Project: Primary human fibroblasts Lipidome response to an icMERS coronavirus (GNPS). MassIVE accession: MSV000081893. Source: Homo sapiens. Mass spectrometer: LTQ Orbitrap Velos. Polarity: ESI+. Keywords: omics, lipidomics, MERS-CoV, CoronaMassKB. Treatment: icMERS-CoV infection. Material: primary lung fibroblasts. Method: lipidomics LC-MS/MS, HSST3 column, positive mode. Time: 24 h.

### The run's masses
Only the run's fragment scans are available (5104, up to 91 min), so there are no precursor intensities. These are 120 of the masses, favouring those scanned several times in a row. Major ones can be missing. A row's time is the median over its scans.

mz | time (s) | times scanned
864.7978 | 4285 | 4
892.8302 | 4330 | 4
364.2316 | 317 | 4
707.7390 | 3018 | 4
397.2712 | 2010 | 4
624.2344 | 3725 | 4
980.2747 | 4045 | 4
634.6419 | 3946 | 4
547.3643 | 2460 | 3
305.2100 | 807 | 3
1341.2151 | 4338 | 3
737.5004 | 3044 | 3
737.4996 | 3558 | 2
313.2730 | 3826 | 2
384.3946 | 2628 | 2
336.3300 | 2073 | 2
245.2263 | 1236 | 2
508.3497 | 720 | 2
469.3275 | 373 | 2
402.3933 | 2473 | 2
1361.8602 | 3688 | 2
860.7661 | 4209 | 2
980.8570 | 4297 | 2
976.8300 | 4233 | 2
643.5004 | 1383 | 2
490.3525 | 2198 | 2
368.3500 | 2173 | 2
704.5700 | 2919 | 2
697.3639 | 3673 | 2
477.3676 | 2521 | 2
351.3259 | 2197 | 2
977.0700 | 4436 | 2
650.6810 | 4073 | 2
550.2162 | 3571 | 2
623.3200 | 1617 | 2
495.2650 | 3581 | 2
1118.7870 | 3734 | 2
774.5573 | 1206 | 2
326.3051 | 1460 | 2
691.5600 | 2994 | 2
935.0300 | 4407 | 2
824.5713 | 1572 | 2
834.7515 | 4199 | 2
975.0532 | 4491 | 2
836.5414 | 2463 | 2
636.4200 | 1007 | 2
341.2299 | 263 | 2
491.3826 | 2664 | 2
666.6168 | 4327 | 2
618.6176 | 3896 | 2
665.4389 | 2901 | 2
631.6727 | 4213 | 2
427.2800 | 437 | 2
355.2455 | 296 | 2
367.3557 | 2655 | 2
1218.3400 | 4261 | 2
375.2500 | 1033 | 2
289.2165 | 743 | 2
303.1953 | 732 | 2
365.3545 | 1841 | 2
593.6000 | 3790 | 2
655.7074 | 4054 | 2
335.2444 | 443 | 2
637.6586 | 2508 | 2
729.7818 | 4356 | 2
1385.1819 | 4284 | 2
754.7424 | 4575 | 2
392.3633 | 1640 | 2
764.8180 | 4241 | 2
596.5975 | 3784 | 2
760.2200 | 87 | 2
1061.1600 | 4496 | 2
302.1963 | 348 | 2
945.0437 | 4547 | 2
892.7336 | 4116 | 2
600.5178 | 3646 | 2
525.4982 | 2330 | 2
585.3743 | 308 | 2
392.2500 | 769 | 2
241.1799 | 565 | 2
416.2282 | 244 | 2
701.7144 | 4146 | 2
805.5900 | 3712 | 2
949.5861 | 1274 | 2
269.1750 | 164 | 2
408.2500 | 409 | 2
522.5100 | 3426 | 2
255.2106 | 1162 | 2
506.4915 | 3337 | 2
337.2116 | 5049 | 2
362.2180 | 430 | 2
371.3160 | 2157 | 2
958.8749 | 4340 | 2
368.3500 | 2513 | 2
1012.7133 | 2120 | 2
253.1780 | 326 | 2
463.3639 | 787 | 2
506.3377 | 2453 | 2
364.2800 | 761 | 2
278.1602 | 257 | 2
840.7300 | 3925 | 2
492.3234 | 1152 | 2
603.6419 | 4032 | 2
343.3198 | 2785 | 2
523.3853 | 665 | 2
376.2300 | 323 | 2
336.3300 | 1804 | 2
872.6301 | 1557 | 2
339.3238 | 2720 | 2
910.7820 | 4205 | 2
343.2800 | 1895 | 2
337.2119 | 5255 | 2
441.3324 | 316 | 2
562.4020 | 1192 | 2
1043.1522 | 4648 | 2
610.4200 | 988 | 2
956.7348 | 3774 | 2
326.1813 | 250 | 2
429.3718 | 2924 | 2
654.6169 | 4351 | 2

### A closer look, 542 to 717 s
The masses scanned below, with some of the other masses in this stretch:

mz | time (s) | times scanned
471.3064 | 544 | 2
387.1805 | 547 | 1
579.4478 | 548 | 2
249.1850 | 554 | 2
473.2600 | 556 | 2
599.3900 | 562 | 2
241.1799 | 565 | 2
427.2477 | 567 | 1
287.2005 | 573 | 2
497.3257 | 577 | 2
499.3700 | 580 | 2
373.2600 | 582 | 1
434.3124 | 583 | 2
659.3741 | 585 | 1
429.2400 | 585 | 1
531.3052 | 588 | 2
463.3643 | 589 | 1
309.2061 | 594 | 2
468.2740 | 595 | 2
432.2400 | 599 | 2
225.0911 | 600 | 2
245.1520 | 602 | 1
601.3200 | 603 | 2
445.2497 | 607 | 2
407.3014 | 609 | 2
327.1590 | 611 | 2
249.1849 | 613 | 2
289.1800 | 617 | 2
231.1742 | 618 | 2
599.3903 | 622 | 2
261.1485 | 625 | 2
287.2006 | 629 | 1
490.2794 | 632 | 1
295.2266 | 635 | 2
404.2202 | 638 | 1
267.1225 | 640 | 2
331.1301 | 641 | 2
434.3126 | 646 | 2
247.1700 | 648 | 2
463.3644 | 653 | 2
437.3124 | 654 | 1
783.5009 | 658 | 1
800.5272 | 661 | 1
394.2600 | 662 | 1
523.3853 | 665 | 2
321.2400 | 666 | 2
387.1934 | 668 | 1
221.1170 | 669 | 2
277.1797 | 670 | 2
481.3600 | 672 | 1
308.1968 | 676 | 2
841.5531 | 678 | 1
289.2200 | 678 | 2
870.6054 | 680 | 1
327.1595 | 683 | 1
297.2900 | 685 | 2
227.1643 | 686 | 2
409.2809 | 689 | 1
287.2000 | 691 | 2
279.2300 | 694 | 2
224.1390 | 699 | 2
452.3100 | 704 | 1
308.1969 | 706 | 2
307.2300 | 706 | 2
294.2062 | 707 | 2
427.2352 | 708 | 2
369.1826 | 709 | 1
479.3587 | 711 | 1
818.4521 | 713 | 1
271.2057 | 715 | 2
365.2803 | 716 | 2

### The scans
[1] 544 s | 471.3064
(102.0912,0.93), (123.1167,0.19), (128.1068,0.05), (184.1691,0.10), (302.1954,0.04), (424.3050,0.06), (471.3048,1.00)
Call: Likely formula C24H42N2O7 ([M+H]+, ion C24H43N2O7+).

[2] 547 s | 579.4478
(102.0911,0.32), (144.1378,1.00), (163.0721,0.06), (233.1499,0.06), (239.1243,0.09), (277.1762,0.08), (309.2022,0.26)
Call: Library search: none. Candidate ion formulas, none certain: C30H64N2O6P+ 0.23.

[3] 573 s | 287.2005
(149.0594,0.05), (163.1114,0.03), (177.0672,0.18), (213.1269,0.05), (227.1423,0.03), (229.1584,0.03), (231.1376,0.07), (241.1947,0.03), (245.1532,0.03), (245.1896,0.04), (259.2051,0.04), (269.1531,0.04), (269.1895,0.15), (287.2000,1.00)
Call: Ion formula C19H27O2+; adduct and structure open.

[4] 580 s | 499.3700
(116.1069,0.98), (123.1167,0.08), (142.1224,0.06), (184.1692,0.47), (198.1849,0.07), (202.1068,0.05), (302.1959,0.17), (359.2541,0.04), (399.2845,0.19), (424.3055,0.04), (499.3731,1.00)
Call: Likely formula C27H50N2O6 ([M+H]+, ion C27H51N2O6+).

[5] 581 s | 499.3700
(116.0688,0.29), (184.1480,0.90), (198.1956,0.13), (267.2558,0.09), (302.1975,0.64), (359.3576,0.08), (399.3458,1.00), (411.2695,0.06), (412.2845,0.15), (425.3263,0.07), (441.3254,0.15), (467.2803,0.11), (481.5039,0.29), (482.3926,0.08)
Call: Ion formula C27H51N2O6+; adduct and structure open. A better scan would help confirm this.

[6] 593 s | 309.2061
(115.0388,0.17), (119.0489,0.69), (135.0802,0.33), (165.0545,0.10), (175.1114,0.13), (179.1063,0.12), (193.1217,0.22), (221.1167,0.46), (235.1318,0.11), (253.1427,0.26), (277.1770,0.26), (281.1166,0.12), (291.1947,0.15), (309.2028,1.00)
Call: Best ion formula, uncertain: C18H29O4+.

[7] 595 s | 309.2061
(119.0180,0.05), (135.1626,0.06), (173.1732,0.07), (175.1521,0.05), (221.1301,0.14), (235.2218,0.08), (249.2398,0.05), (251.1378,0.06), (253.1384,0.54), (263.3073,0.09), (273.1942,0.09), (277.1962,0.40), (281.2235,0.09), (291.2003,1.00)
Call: Best ion formula, uncertain: C18H29O4+. A better scan would help confirm this. Some main peaks are unassigned, so the spectrum may be mixed.

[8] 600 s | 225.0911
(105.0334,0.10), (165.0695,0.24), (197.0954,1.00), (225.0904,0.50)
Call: Tentatively methyl 2-hydroxy-2,2-diphenylacetate, COC(=O)C(O)(c1ccccc1)c1ccccc1 or a related isomer (C15H14O3, [M+H-H2O]+).
Ranked candidates for C15H14O3 [M+H-H2O]+:
  40% methyl 2-hydroxy-2,2-diphenylacetate, COC(=O)C(O)(c1ccccc1)c1ccccc1
  60% other

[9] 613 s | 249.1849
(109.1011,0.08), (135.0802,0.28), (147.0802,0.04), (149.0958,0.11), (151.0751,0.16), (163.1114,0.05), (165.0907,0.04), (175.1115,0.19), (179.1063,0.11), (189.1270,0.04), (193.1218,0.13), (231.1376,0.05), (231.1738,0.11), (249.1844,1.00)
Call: Ion formula C16H25O2+; adduct and structure open.

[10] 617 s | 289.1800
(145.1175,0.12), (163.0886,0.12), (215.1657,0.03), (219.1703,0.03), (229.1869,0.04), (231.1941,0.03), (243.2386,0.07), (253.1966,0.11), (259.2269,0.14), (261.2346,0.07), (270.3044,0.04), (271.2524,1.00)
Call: Best ion formula, uncertain: C18H25O3+. A better scan would help confirm this. Some main peaks are unassigned, so the spectrum may be mixed.

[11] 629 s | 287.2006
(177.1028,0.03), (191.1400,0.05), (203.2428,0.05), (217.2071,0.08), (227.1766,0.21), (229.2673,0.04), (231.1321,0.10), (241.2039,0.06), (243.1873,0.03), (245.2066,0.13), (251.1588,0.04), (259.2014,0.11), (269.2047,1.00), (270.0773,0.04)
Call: Best ion formula, uncertain: C19H27O2+. This ion alone may not settle the call. Some main peaks are unassigned, so the spectrum may be mixed.

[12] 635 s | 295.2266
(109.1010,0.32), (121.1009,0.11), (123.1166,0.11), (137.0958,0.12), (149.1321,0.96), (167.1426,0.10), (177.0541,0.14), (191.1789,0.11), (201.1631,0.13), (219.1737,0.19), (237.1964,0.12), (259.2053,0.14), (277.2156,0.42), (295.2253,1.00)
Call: Ion formula C18H31O3+; adduct and structure open.

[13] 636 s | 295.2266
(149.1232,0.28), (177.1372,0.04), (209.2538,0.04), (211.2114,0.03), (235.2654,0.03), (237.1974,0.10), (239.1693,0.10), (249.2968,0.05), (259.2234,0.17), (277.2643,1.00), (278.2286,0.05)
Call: Ion formula C18H31O3+; adduct and structure open. A better scan would help confirm this. Some main peaks are unassigned, so the spectrum may be mixed.

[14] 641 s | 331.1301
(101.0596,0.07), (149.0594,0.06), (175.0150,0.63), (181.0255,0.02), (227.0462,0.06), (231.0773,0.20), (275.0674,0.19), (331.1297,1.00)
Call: Best ion formula, uncertain: C15H24O6P+.
Ranked candidates for C15H23O6P [M+H]+:
  15% CCCCOP(=O)(OCC1(CO)COC1)Oc1ccccc1 (in silico)
  85% other

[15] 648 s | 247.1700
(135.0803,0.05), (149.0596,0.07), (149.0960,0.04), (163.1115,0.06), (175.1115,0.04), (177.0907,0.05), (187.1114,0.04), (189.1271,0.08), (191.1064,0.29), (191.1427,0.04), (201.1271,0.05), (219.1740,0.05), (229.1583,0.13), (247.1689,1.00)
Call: Ion formula C16H23O2+; adduct and structure open.

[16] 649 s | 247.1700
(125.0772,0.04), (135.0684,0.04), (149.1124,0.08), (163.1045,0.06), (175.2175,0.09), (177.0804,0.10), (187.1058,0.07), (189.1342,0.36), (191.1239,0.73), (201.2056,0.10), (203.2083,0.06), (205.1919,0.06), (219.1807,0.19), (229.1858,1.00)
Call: Ion formula C16H23O2+; adduct and structure open. A better scan would help confirm this. Some main peaks are unassigned, so the spectrum may be mixed.

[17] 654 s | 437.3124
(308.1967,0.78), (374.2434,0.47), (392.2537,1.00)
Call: Best ion formula, uncertain: C23H41N4O4+.

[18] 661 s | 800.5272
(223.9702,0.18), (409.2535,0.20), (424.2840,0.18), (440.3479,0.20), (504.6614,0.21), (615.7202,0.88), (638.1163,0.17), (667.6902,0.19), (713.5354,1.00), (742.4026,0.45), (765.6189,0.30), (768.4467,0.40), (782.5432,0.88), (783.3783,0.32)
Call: Best ion formula, uncertain: C42H70N7O8+. This ion alone may not settle the call. Some main peaks are unassigned, so the spectrum may be mixed.

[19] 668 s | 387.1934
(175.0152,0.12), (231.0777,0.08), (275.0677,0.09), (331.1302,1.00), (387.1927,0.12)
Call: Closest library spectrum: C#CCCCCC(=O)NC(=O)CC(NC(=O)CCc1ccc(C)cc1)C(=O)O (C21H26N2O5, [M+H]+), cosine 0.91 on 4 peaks; too weak to name it. Candidate ion formulas, none certain: C19H32O6P+ 0.13. Mass differences fit C4H8 to 331.1302.

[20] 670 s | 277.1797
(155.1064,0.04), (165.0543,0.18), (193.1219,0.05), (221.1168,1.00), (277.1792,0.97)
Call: Ion formula C17H25O3+; adduct and structure open.

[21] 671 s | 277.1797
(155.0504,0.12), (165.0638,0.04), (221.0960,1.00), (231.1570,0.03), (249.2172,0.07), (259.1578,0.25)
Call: Best ion formula, uncertain: C17H25O3+. This ion alone may not settle the call. Some main peaks are unassigned, so the spectrum may be mixed.

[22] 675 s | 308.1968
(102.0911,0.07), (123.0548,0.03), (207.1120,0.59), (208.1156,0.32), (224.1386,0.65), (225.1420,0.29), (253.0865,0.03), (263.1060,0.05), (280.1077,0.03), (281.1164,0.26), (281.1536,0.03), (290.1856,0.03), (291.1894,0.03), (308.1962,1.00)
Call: Best ion formula, uncertain: C16H26N3O3+. A better scan would help confirm this.

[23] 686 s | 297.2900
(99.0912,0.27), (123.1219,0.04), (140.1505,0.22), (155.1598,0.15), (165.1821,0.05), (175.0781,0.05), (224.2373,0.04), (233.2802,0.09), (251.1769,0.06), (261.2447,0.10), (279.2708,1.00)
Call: Ion formula C18H37N2O+; adduct and structure open. A better scan would help confirm this. Some main peaks are unassigned, so the spectrum may be mixed.

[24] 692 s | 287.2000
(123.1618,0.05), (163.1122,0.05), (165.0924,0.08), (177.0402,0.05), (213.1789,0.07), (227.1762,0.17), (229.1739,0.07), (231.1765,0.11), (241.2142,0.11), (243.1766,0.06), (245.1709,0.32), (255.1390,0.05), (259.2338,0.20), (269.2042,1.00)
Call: Ion formula C19H27O2+; adduct and structure open. A better scan would help confirm this. Some main peaks are unassigned, so the spectrum may be mixed.

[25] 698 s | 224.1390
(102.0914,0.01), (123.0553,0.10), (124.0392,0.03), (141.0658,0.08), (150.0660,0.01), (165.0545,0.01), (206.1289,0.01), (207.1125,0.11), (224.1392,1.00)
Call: Likely formula C11H17N3O2 ([M+H]+, ion C11H18N3O2+).

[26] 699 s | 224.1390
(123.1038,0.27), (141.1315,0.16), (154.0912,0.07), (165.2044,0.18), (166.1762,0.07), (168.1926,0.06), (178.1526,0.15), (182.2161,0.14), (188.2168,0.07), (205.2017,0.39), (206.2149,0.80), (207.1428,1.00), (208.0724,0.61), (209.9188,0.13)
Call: Ion formula C11H18N3O2+; adduct and structure open. A better scan would help confirm this.

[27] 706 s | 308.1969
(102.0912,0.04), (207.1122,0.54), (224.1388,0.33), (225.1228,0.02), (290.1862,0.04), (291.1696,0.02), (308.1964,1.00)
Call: Best ion formula, uncertain: C16H26N3O3+.

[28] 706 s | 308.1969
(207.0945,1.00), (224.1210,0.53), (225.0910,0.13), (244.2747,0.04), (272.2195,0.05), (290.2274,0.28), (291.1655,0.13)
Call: Best ion formula, uncertain: C16H26N3O3+. A better scan would help confirm this. Some main peaks are unassigned, so the spectrum may be mixed.

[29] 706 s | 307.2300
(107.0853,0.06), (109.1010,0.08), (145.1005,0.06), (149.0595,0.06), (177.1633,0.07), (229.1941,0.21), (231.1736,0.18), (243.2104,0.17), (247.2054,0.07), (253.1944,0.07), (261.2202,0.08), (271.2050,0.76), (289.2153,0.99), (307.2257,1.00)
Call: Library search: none. Formula: undetermined. Fragments with one fitting formula: 107.0853 C8H11+.

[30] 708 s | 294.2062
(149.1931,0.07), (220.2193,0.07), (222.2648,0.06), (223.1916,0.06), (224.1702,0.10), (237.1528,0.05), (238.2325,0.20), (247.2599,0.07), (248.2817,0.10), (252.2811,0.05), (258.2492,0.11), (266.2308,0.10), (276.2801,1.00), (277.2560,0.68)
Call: Best ion formula, uncertain: C17H28NO3+. Some main peaks are unassigned, so the spectrum may be mixed.

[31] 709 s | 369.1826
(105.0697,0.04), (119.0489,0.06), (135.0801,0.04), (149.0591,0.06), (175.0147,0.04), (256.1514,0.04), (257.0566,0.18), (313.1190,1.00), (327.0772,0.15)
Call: Best ion formula, uncertain: C21H25N2O4+.

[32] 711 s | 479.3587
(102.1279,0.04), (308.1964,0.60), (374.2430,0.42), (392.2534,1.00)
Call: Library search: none. Candidate ion formulas, none certain: C26H47N4O4+ 0.08.

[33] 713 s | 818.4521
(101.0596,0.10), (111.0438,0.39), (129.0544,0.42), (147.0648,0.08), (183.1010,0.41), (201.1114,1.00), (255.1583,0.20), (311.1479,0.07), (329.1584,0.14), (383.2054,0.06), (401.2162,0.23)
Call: Tentatively O=C1CCCCC(=O)OCCCCOC(=O)CCCCC(=O)OCCCCOC(=O)CCCCC(=O)OCCCCOC(=O)CCCCC(=O)OCCCCO1 (C40H64O16, [M+NH4]+).
Ranked candidates for C40H64O16 [M+NH4]+:
  61% O=C1CCCCC(=O)OCCCCOC(=O)CCCCC(=O)OCCCCOC(=O)CCCCC(=O)OCCCCOC(=O)CCCCC(=O)OCCCCO1
  39% other

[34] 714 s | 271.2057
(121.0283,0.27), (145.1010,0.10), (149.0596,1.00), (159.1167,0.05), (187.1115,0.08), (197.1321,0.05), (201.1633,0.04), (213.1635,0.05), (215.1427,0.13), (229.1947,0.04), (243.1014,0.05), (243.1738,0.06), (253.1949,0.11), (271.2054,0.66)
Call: Best ion formula, uncertain: C19H27O+.

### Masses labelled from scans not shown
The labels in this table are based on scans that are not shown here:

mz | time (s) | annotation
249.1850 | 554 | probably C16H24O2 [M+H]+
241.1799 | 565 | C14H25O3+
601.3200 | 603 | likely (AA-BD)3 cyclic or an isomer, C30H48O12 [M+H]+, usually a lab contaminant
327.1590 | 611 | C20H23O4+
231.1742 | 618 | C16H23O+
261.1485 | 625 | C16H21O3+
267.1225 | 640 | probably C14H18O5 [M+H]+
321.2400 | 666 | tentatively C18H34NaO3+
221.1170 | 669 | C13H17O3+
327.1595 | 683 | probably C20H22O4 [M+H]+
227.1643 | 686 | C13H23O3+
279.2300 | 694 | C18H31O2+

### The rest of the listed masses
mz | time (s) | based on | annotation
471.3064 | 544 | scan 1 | probably C24H42N2O7 [M+H]+
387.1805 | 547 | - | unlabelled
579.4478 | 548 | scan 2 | unlabelled
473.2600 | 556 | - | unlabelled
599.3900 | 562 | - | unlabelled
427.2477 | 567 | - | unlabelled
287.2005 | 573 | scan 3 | C19H27O2+
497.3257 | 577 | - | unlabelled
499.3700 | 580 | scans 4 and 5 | probably C27H50N2O6 [M+H]+
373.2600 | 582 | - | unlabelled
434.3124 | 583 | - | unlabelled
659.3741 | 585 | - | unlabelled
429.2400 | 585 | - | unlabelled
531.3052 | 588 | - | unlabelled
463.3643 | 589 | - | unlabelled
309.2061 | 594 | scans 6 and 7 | tentatively C18H29O4+
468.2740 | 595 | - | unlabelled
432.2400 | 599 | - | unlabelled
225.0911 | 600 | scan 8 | tentatively methyl 2-hydroxy-2,2-diphenylacetate or an isomer, C15H14O3 [M+H-H2O]+
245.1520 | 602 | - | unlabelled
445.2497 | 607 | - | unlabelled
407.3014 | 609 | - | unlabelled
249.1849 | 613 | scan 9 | C16H25O2+
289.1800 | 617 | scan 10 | tentatively C18H25O3+ (the spectrum may be mixed)
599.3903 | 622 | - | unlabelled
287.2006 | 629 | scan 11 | tentatively C19H27O2+ (the spectrum may be mixed)
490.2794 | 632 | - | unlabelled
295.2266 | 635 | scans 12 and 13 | C18H31O3+
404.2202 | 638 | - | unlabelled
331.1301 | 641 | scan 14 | tentatively C15H24O6P+
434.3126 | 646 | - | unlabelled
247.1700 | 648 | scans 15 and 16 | C16H23O2+
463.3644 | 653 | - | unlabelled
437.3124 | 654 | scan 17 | tentatively C23H41N4O4+
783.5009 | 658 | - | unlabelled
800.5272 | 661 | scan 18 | tentatively C42H70N7O8+ (the spectrum may be mixed)
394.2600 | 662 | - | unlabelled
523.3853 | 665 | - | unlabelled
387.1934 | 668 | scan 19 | unlabelled
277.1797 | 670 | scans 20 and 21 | C17H25O3+
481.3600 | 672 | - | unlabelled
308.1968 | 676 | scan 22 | tentatively C16H26N3O3+
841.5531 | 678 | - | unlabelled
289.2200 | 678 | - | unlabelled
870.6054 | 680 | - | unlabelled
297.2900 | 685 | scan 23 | probably C18H37N2O+ (the spectrum may be mixed)
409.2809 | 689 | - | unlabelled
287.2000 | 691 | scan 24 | probably C19H27O2+ (the spectrum may be mixed)
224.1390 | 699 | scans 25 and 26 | probably C11H17N3O2 [M+H]+
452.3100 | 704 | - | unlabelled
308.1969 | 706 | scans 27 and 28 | tentatively C16H26N3O3+
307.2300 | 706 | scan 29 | unlabelled
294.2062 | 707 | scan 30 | tentatively C17H28NO3+ (the spectrum may be mixed)
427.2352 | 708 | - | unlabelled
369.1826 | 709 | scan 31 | tentatively C21H25N2O4+
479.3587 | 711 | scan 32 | unlabelled
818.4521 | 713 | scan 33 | tentatively O=C1CCCCC(=O)OCCCCOC(=O)CCCCC(=O)OCCCCOC(=O)CCCCC(=O)OCCCCOC(=O)CCCCC(=O)OCCCCO1, C40H64O16 [M+NH4]+, usually a lab contaminant
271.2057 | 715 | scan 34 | tentatively C19H27O+
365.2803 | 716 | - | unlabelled